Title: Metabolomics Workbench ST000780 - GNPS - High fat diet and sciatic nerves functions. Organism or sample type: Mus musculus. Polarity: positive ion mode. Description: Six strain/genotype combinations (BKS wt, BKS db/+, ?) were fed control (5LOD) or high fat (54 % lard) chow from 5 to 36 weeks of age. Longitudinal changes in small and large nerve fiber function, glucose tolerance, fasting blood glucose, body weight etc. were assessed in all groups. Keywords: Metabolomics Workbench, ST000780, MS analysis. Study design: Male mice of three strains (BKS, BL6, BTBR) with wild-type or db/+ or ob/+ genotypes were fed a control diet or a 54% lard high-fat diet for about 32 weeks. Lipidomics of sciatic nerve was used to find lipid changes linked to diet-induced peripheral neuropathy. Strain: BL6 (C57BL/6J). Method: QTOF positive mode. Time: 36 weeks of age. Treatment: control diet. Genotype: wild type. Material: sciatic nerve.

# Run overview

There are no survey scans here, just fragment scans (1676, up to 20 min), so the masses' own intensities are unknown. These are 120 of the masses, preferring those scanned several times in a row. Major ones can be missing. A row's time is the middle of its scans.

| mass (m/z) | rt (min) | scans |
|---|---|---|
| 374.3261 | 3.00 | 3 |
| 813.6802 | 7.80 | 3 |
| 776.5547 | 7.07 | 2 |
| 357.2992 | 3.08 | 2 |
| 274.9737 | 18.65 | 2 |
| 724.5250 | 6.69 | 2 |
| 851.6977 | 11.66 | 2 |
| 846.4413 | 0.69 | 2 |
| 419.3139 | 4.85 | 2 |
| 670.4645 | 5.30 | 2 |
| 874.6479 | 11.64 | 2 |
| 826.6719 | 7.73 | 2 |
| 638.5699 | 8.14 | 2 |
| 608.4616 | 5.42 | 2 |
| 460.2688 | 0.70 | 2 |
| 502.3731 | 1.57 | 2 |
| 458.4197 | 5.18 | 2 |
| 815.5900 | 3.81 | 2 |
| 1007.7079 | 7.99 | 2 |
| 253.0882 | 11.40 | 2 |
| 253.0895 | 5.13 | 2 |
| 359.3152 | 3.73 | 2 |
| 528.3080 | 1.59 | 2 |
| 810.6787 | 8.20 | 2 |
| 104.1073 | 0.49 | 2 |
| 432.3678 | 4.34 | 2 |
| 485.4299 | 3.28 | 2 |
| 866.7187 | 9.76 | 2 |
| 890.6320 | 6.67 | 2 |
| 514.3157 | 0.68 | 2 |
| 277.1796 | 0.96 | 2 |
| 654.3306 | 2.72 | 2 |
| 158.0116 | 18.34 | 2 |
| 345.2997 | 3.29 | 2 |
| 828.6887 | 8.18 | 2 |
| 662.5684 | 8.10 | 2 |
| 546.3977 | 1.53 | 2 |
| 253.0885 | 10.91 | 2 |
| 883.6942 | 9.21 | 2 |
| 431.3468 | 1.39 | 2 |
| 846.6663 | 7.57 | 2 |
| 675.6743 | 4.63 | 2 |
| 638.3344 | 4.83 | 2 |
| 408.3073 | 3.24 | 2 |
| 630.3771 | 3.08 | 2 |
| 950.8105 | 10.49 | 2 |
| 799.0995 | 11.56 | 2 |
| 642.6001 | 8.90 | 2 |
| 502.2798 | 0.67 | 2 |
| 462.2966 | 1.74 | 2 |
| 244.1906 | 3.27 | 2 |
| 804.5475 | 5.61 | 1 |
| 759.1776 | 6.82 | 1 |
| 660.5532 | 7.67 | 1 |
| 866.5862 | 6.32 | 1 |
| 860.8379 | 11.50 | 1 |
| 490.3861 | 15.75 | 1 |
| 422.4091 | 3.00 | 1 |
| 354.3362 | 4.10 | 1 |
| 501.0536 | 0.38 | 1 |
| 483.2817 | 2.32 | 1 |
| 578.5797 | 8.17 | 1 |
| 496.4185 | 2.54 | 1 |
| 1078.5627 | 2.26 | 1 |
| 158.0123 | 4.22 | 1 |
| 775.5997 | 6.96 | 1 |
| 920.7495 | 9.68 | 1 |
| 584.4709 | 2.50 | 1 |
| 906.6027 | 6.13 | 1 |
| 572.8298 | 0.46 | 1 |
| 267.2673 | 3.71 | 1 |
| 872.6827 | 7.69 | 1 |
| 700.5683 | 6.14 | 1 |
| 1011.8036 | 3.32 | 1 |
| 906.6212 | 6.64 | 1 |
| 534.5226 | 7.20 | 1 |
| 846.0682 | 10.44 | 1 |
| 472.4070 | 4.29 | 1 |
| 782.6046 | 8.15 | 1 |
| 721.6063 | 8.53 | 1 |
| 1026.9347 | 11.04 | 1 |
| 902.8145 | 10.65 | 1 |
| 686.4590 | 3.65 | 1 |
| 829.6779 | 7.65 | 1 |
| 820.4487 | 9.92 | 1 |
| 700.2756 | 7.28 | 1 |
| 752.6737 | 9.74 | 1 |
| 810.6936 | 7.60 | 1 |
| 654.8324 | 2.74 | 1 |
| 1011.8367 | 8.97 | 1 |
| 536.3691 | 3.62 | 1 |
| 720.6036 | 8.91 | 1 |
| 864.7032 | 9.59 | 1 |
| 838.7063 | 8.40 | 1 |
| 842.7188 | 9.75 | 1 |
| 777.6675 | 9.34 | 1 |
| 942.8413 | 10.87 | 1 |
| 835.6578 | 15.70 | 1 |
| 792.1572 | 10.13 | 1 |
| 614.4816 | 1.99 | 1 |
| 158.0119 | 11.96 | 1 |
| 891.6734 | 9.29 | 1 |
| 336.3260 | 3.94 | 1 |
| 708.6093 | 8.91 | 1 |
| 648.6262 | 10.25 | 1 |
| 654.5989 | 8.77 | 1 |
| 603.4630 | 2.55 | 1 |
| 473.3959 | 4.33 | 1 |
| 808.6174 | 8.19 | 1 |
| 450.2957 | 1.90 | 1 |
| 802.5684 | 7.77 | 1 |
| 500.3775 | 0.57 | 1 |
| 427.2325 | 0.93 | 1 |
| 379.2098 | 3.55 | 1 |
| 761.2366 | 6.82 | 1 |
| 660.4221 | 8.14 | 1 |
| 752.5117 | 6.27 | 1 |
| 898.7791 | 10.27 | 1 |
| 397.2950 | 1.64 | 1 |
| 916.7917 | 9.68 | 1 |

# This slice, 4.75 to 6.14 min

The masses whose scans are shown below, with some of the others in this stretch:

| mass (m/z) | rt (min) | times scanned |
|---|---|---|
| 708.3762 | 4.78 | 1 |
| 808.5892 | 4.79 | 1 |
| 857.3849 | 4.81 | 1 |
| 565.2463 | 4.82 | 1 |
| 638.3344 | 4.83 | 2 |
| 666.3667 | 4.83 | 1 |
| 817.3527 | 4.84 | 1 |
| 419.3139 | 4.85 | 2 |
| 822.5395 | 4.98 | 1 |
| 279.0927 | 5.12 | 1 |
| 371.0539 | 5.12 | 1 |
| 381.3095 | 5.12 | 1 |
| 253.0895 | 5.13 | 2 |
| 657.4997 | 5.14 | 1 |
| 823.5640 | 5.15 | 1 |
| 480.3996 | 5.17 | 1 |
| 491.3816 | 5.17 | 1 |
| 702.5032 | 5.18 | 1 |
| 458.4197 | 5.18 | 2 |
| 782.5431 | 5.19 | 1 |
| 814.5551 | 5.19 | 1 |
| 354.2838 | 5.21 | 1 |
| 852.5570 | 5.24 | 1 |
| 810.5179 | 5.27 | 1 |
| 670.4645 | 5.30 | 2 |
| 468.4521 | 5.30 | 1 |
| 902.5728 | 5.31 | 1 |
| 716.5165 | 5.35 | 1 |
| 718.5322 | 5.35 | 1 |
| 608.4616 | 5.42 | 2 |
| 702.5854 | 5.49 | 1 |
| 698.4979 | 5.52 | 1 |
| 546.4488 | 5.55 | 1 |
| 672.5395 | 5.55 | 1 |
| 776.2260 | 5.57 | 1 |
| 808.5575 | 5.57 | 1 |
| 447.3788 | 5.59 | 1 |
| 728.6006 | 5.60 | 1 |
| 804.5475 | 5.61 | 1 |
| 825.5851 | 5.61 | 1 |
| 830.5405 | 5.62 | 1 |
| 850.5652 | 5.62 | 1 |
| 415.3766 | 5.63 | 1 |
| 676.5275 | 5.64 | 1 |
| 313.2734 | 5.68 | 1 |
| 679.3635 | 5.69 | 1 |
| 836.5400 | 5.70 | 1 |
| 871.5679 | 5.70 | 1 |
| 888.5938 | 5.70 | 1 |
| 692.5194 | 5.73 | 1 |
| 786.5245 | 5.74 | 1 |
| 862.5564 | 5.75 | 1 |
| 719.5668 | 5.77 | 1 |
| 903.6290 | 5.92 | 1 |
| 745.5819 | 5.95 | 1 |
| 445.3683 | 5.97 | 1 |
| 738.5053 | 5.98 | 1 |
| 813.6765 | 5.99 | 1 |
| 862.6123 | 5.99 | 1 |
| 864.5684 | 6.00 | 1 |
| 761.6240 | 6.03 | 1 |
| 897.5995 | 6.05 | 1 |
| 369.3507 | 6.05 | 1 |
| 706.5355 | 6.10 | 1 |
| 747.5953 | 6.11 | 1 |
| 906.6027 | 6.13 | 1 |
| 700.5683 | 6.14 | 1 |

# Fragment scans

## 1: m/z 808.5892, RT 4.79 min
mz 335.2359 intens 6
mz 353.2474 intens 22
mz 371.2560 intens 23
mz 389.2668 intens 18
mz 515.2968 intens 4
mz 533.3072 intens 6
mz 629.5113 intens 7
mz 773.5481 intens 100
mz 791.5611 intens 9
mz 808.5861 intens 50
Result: Tentative composition C46H82NO10+.

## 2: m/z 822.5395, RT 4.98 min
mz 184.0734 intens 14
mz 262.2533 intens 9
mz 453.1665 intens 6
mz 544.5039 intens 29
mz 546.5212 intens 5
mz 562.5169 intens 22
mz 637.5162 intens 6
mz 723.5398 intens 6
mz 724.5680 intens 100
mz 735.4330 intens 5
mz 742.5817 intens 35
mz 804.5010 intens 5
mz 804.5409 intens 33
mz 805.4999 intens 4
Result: C42H80NO12S+; most likely C42H79NO12S as [M+H]+. No structure assigned.
Fragment ions: 262.2533 C18H32N+; 562.5169 C36H68NO3+; 724.5680 C42H78NO8+; 735.4330 C37H67O12S+; 742.5817 C42H80NO9+

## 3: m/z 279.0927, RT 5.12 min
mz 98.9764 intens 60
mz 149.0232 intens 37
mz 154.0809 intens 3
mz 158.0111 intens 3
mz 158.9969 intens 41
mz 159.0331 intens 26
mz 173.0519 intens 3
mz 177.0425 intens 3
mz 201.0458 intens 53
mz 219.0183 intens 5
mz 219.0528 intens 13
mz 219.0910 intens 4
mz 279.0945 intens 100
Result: The ion is C18H16OP+. Some main peaks are unassigned, so the spectrum may be mixed.

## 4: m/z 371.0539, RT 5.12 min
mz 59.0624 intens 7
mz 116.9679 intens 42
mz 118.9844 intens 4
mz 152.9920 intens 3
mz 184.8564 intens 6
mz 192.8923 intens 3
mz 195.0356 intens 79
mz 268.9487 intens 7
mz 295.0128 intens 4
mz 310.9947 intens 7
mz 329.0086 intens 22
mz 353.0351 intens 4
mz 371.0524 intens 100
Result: Reads as metal adduct ion.

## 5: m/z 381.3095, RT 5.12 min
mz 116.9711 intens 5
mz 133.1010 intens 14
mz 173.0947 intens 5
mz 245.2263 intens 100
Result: Formula candidates: C22H41N2O3+ 0.46. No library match.

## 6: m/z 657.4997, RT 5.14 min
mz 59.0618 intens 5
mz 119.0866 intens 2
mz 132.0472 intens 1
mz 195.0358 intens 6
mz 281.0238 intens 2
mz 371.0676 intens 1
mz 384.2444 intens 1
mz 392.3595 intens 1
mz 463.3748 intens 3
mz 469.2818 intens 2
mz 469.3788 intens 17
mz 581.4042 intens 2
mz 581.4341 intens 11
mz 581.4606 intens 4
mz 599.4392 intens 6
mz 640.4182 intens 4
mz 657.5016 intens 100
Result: Low-mass fragments fit 119.0866 C9H11+, 59.0618 C2H7N2+. Formula: undetermined. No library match.

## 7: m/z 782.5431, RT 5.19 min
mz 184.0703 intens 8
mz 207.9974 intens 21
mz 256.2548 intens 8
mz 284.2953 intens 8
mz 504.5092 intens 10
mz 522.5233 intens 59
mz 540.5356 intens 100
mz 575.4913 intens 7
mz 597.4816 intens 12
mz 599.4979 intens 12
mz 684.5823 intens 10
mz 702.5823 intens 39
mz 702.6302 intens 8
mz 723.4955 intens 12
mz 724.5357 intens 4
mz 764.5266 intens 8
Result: C40H80NO11S+; most likely C40H79NO11S as [M+H]+. No structure assigned.
Fragment ions: 284.2953 C18H38NO+; 522.5233 C34H68NO2+; 540.5356 C34H70NO3+; 684.5823 C40H78NO7+; 724.5357 C38H78NO9S+

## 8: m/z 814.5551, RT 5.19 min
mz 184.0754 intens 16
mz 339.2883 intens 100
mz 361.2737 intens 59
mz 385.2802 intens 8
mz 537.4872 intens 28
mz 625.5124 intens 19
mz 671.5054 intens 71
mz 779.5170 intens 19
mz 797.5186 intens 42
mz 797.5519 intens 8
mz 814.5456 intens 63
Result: Formula: undetermined. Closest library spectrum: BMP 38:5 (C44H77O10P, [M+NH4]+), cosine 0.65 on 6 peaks; too weak to name it.

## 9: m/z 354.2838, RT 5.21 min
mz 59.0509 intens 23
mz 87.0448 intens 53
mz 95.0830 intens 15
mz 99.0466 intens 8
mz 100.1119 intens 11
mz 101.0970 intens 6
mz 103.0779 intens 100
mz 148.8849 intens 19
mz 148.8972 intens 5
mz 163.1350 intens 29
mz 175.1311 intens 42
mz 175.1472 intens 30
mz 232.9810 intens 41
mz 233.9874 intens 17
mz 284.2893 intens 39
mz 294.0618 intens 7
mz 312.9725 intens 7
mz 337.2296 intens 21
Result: Low-mass fragments fit 101.0970 C6H13O+, 100.1119 C6H14N+, 87.0448 C4H7O2+. Formula: undetermined. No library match.

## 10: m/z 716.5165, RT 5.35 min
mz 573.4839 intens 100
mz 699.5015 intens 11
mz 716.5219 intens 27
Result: Formula candidates: C39H75NO8P+ 0.24. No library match.

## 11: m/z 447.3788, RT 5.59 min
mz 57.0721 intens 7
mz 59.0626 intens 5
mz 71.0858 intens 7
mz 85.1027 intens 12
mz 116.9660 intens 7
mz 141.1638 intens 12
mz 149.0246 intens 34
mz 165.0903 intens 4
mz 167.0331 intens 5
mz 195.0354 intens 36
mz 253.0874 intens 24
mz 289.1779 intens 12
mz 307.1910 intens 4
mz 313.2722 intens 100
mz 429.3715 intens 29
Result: Tentative composition C29H51O3+.
Fragment ions: 71.0858 C5H11+; 85.1027 C6H13+; 141.1638 C10H21+; 165.0903 C10H13O2+; 313.2722 C19H37O3+; 429.3715 C29H49O2+
Candidates for C29H50O3 [M+H]+, with the chance of each: Tocopherylquinone, CC1=C(C)C(=O)C(CCC(C)(O)CCCC(C)CCCC(C)CCCC(C)C)=C(C)C1=O (48%); none of these (52%)

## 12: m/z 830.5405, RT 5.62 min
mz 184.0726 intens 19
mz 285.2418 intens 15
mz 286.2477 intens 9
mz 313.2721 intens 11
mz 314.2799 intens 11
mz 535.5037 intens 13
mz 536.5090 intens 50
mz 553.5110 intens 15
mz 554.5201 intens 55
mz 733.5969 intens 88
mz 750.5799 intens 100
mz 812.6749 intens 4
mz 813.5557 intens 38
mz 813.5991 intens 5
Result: Probably SHexCer 36:1;O2, C42H81NO11S, as [M+Na]+. Another ion of the same compound would help confirm this.
Fragment ions: 285.2418 C17H33O3+; 313.2721 C19H37O3+; 314.2799 C20H37NNa+; 535.5037 C33H68NaO3+; 536.5090 C34H66NO3+

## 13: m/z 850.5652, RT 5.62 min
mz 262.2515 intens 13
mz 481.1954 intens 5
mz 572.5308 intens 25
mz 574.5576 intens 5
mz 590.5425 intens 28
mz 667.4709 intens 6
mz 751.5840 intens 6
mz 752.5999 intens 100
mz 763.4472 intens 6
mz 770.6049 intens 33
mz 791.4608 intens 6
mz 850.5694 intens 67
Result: A weak lead: SHexCer 38:2;O3, C44H83NO12S, [M+H]+.
Fragment ions: 262.2515 C18H32N+; 574.5576 C38H72NO2+; 752.5999 C44H82NO8+; 850.5694 precursor

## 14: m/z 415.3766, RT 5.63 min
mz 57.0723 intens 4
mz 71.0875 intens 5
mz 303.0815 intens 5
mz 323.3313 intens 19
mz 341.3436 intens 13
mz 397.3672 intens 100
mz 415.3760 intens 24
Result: A weak lead: MG 22:0, C25H50O4, [M+H]+.
Fragment ions: 323.3313 C22H43O+; 341.3436 C22H45O2+; 397.3672 C25H49O3+; 415.3760 precursor

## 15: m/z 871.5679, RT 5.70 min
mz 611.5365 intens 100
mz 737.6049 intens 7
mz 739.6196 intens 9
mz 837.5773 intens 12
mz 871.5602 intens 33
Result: Probably PI O-38:5, C47H83O12P, as [M+H]+.

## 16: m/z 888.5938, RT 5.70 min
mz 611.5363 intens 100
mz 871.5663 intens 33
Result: Elutes with scan 15, and the two masses fit one molecule, C47H83O12P, as [M+H]+ there and [M+NH4]+ here. So this ion is probably C47H87NO12P+.
Fragment ions: 871.5663 C47H84O12P+

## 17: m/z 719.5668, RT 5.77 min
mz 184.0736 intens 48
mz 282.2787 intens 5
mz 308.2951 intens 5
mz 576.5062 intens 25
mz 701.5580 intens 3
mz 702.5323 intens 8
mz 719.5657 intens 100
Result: Tentative composition C39H80N2O7P+.
Fragment ions: 184.0736 C5H15NO4P+; 282.2787 C18H36NO+; 308.2951 C20H38NO+; 701.5580 C39H78N2O6P+; 719.5657 precursor

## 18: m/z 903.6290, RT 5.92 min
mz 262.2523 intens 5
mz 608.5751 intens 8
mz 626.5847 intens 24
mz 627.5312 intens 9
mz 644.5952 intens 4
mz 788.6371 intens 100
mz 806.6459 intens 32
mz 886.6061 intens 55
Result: Tentative composition C46H92N2NaO11S+. Another ion of the same compound would help confirm this.
Fragment ions: 626.5847 C40H77NNaO2+; 644.5952 C40H79NNaO3+; 806.6459 C46H89NNaO8+; 886.6061 C46H89NNaO11S+

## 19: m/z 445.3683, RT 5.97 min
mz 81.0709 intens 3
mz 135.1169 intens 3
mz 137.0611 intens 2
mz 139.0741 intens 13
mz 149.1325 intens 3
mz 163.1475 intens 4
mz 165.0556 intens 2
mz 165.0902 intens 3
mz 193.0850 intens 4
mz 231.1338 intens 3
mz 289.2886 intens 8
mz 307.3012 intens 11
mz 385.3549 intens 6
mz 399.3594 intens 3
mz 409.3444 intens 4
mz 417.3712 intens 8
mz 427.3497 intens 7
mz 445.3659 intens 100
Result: The ion is C29H49O3+.
Fragment ions: 81.0709 C6H9+; 135.1169 C10H15+; 137.0611 C8H9O2+; 149.1325 C11H17+; 163.1475 C12H19+; 165.0556 C9H9O3+; 165.0902 C10H13O2+; 193.0850 C11H13O3+; 289.2886 C21H37+; 307.3012 C21H39O+; 399.3594 C28H47O+; 409.3444 C29H45O+; 417.3712 C28H49O2+; 445.3659 precursor
Candidates for C29H48O3 [M+H]+, with the chance of each: CC(=CCC1=C(C)C(=O)C2(C)OC2(C)C1=O)CCCC(C)CCCC(C)CCCC(C)C (7%); Cc1c(C)c2c(c(C=O)c1O)CCC(C)(CCCC(C)CCCC(C)CCCC(C)C)O2 (4%); none of these (89%)

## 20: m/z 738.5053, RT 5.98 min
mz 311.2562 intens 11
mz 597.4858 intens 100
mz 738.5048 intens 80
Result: The ion is C41H73NO8P+.

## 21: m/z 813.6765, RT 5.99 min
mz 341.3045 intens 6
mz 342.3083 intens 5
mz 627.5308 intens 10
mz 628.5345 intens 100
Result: A weak lead: SM 42:2;O2, C47H93N2O6P, [M+H]+. A better scan would help confirm this.
Fragment ions: 341.3045 C21H41O3+

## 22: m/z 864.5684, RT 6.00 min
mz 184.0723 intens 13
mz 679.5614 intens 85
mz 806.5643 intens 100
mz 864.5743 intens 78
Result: Probably PS 42:6, C48H82NO10P, as [M+H]+.
Fragment ions: 184.0723 C5H15NO4P+; 806.5643 C46H81NO8P+; 864.5743 precursor

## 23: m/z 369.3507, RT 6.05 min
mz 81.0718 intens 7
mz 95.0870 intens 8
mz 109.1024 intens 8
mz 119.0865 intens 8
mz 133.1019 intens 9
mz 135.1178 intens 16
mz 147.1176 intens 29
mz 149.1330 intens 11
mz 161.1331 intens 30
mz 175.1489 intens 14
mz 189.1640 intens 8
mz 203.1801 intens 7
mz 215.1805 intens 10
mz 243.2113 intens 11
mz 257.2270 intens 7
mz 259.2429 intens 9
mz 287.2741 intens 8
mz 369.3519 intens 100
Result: The ion is C27H45+. Class: Steroids and steroid derivatives.
Fragment ions: 95.0870 C7H11+; 109.1024 C8H13+; 119.0865 C9H11+; 133.1019 C10H13+; 135.1178 C10H15+; 147.1176 C11H15+; 149.1330 C11H17+; 161.1331 C12H17+; 175.1489 C13H19+; 189.1640 C14H21+; 203.1801 C15H23+; 215.1805 C16H23+; 243.2113 C18H27+; 257.2270 C19H29+; 259.2429 C19H31+; 287.2741 C21H35+; 369.3519 precursor

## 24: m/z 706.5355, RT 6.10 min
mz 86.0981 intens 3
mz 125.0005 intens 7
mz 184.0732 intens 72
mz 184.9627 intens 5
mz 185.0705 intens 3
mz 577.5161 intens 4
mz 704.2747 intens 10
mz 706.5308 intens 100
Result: phosphatidylcholine; PC 30:0; C38H76NO8P; [M+H]+.
Fragment ions: 125.0005 C2H6O4P+; 184.0732 C5H15NO4P+; 706.5308 precursor

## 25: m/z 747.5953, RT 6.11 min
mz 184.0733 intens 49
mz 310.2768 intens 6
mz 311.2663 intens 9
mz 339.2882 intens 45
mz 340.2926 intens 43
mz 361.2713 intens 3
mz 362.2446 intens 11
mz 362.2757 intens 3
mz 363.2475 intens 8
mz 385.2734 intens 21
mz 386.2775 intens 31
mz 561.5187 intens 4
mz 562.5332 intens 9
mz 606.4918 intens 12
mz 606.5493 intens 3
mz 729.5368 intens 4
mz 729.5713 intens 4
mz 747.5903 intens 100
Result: C41H84N2O7P+; most likely C41H83N2O7P as [M+H]+. No structure assigned.
Fragment ions: 184.0733 C5H15NO4P+; 310.2768 C19H36NO2+; 339.2882 C21H39O3+; 362.2446 C18H37NO4P+; 606.5493 C38H72NO4+

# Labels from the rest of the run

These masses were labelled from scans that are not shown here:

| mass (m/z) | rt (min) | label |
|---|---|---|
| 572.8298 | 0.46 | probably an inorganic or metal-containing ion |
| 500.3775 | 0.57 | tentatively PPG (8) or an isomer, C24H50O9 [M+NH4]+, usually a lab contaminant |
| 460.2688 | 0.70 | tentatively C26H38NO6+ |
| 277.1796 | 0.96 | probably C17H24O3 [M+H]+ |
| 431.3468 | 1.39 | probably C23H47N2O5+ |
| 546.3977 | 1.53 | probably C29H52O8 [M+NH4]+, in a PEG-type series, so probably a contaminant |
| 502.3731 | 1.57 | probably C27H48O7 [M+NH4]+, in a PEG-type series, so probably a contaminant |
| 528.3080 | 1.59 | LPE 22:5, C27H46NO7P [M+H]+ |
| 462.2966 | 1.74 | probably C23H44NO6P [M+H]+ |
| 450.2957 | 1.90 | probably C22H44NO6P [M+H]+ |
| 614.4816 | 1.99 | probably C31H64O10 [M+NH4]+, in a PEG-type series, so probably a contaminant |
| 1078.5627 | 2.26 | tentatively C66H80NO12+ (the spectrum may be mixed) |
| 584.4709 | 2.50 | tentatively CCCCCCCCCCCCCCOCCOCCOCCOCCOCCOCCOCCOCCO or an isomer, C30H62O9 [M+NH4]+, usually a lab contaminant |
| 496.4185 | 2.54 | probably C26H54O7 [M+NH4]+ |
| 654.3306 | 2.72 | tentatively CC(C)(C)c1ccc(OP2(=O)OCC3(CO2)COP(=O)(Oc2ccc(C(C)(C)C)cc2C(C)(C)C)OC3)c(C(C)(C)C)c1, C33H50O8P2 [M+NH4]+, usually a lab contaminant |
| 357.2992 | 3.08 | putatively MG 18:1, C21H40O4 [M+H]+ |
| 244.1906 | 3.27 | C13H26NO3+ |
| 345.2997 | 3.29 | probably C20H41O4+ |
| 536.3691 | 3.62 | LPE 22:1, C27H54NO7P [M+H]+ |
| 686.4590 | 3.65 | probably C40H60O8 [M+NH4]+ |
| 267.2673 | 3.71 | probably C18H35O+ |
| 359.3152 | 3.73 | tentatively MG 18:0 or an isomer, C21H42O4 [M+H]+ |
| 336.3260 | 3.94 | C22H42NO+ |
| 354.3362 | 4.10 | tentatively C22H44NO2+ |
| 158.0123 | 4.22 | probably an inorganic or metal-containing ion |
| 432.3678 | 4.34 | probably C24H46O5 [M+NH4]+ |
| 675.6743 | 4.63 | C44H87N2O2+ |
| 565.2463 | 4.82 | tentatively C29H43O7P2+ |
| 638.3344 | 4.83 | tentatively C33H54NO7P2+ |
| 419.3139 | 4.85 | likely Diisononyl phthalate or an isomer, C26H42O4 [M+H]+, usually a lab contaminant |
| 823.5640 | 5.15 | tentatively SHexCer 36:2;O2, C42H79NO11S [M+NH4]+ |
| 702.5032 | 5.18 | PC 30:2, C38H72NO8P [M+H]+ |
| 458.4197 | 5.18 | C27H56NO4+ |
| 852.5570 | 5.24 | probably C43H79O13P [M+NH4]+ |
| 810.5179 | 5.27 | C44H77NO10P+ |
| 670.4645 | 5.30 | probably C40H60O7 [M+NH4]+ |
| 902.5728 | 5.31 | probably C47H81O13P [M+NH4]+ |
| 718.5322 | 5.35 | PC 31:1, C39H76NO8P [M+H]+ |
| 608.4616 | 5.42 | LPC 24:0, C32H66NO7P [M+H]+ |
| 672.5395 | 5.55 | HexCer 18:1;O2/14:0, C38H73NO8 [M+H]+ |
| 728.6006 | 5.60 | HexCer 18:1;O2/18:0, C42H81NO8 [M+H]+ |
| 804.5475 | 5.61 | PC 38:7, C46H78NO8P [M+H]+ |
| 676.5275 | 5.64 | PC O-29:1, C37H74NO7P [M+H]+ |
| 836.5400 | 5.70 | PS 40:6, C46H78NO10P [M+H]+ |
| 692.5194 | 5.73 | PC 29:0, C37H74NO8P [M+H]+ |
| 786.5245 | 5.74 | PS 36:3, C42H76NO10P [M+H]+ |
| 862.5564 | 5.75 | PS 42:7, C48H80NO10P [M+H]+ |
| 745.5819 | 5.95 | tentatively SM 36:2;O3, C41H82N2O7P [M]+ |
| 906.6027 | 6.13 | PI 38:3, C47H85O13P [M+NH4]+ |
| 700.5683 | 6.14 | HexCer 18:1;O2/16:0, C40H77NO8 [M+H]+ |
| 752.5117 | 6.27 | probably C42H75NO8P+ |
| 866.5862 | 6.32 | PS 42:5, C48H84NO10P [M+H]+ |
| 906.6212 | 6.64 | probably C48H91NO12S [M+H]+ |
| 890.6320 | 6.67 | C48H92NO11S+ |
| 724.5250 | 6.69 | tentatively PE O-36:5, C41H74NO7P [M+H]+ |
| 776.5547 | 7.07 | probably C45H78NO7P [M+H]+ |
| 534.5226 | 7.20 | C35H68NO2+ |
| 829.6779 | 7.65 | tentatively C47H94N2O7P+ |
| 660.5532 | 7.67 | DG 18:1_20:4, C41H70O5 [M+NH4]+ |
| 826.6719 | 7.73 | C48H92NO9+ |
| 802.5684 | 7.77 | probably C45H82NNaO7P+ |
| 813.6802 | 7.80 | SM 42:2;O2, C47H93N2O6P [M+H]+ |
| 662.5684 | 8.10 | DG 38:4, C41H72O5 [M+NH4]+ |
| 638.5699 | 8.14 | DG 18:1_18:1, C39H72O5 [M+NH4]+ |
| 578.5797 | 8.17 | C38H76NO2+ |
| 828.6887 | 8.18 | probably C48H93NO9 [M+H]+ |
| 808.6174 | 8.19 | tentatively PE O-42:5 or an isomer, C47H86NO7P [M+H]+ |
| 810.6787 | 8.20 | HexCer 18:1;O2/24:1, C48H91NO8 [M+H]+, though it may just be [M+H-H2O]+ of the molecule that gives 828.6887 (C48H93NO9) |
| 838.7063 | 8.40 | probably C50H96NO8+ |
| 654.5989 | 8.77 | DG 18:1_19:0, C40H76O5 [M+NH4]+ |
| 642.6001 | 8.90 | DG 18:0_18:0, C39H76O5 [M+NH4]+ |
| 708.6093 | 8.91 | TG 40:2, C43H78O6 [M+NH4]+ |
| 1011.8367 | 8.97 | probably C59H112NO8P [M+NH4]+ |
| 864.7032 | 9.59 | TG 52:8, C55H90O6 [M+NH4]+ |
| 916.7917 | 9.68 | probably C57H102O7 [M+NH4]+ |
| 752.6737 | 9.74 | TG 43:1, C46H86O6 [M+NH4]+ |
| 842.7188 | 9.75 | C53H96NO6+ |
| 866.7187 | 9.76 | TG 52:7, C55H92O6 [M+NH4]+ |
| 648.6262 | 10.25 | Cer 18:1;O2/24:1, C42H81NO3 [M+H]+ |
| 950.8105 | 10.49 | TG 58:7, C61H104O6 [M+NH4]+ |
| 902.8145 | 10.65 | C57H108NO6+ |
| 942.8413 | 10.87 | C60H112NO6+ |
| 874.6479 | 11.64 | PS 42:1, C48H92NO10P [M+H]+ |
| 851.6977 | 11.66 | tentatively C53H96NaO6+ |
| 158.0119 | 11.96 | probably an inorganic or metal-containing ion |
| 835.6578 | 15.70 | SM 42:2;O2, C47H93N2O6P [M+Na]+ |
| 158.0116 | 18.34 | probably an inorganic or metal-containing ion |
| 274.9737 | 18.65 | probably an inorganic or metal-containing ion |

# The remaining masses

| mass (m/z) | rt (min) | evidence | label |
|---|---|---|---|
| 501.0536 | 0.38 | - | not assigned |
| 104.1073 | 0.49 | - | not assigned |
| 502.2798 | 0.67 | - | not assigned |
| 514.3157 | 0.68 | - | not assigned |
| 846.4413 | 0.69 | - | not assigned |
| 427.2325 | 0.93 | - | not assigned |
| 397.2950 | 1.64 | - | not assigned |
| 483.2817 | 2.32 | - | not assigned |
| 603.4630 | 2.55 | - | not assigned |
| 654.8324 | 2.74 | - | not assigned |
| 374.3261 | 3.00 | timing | probably [M+NH4]+ of the molecule that gives 357.2992 (putatively MG 18:1) |
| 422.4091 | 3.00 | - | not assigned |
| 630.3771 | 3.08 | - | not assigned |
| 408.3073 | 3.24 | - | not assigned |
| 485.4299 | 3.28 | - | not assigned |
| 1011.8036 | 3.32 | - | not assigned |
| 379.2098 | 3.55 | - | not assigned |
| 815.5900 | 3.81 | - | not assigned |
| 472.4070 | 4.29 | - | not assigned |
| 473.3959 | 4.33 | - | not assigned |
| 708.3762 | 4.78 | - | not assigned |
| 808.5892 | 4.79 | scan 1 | tentatively C46H82NO10+ |
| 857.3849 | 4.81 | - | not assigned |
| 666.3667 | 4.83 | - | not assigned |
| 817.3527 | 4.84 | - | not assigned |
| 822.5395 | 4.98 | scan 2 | probably C42H79NO12S [M+H]+ |
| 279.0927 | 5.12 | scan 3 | probably C18H16OP+ (the spectrum may be mixed) |
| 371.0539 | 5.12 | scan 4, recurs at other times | probably a metal adduct ion (perhaps background, or a peak's tail) |
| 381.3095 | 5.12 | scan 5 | not assigned |
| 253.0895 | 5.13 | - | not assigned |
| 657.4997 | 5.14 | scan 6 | not assigned |
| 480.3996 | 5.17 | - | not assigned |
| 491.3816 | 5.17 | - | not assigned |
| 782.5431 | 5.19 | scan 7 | probably C40H79NO11S [M+H]+ |
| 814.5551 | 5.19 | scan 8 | not assigned |
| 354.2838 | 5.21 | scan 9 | not assigned |
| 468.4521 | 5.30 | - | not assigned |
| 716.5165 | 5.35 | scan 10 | not assigned |
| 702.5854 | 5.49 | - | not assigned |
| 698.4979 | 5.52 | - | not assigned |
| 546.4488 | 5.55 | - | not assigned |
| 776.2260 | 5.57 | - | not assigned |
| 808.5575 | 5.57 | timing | probably [M+H]+ of the molecule that gives 830.5405 (likely SHexCer 36:1;O2) |
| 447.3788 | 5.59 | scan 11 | tentatively C29H51O3+ |
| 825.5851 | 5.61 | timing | probably [M+NH4]+ of the molecule that gives 830.5405 (likely SHexCer 36:1;O2) |
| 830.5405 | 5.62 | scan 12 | likely SHexCer 36:1;O2, C42H81NO11S [M+Na]+ |
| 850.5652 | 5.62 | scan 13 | tentatively SHexCer 38:2;O3, C44H83NO12S [M+H]+ |
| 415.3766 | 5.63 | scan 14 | tentatively MG 22:0, C25H50O4 [M+H]+ |
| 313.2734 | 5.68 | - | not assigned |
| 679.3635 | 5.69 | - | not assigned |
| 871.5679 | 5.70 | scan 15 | likely PI O-38:5, C47H83O12P [M+H]+ |
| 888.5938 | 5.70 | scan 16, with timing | probably [M+NH4]+ of the molecule that gives 871.5679 (likely PI O-38:5) |
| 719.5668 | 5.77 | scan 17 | tentatively C39H80N2O7P+ |
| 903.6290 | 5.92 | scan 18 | tentatively C46H92N2NaO11S+ |
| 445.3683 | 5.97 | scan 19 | C29H49O3+ |
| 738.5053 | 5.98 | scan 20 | probably C41H73NO8P+ |
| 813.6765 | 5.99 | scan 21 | tentatively SM 42:2;O2, C47H93N2O6P [M+H]+ |
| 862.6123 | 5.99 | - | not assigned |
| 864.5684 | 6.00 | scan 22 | likely PS 42:6, C48H82NO10P [M+H]+ |
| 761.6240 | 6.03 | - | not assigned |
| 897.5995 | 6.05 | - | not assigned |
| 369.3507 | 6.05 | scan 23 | C27H45+ |
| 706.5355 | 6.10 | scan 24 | PC 30:0, C38H76NO8P [M+H]+ |
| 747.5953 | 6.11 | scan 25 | probably C41H83N2O7P [M+H]+ |
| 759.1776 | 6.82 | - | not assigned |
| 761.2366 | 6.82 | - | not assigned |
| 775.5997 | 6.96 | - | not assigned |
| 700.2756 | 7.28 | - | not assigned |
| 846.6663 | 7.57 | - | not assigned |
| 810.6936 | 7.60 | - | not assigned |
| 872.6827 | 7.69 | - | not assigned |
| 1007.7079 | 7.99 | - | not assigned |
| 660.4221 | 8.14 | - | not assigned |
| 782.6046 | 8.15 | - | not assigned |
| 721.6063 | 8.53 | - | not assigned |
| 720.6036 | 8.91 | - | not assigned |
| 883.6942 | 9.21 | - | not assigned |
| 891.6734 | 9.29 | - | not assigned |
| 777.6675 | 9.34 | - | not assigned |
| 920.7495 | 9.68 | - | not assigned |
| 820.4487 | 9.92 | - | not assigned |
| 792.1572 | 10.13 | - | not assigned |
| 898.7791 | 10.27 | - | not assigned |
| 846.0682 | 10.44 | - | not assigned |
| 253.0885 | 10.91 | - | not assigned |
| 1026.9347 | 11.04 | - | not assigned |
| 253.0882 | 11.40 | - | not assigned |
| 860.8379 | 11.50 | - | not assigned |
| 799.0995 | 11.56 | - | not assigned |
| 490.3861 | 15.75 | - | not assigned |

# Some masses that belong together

- At 3.08 min, 2 masses probably come from one molecule, putatively MG 18:1 (C21H40O4): 357.2992 [M+H]+ and 374.3261 [M+NH4]+.
- At 5.62 min, 3 masses probably come from one molecule, likely SHexCer 36:1;O2 (C42H81NO11S): 830.5405 [M+Na]+, 808.5575 [M+H]+ and 825.5851 [M+NH4]+.
- At 5.70 min, 2 masses probably come from one molecule, likely PI O-38:5 (C47H83O12P): 871.5679 [M+H]+ and 888.5938 [M+NH4]+.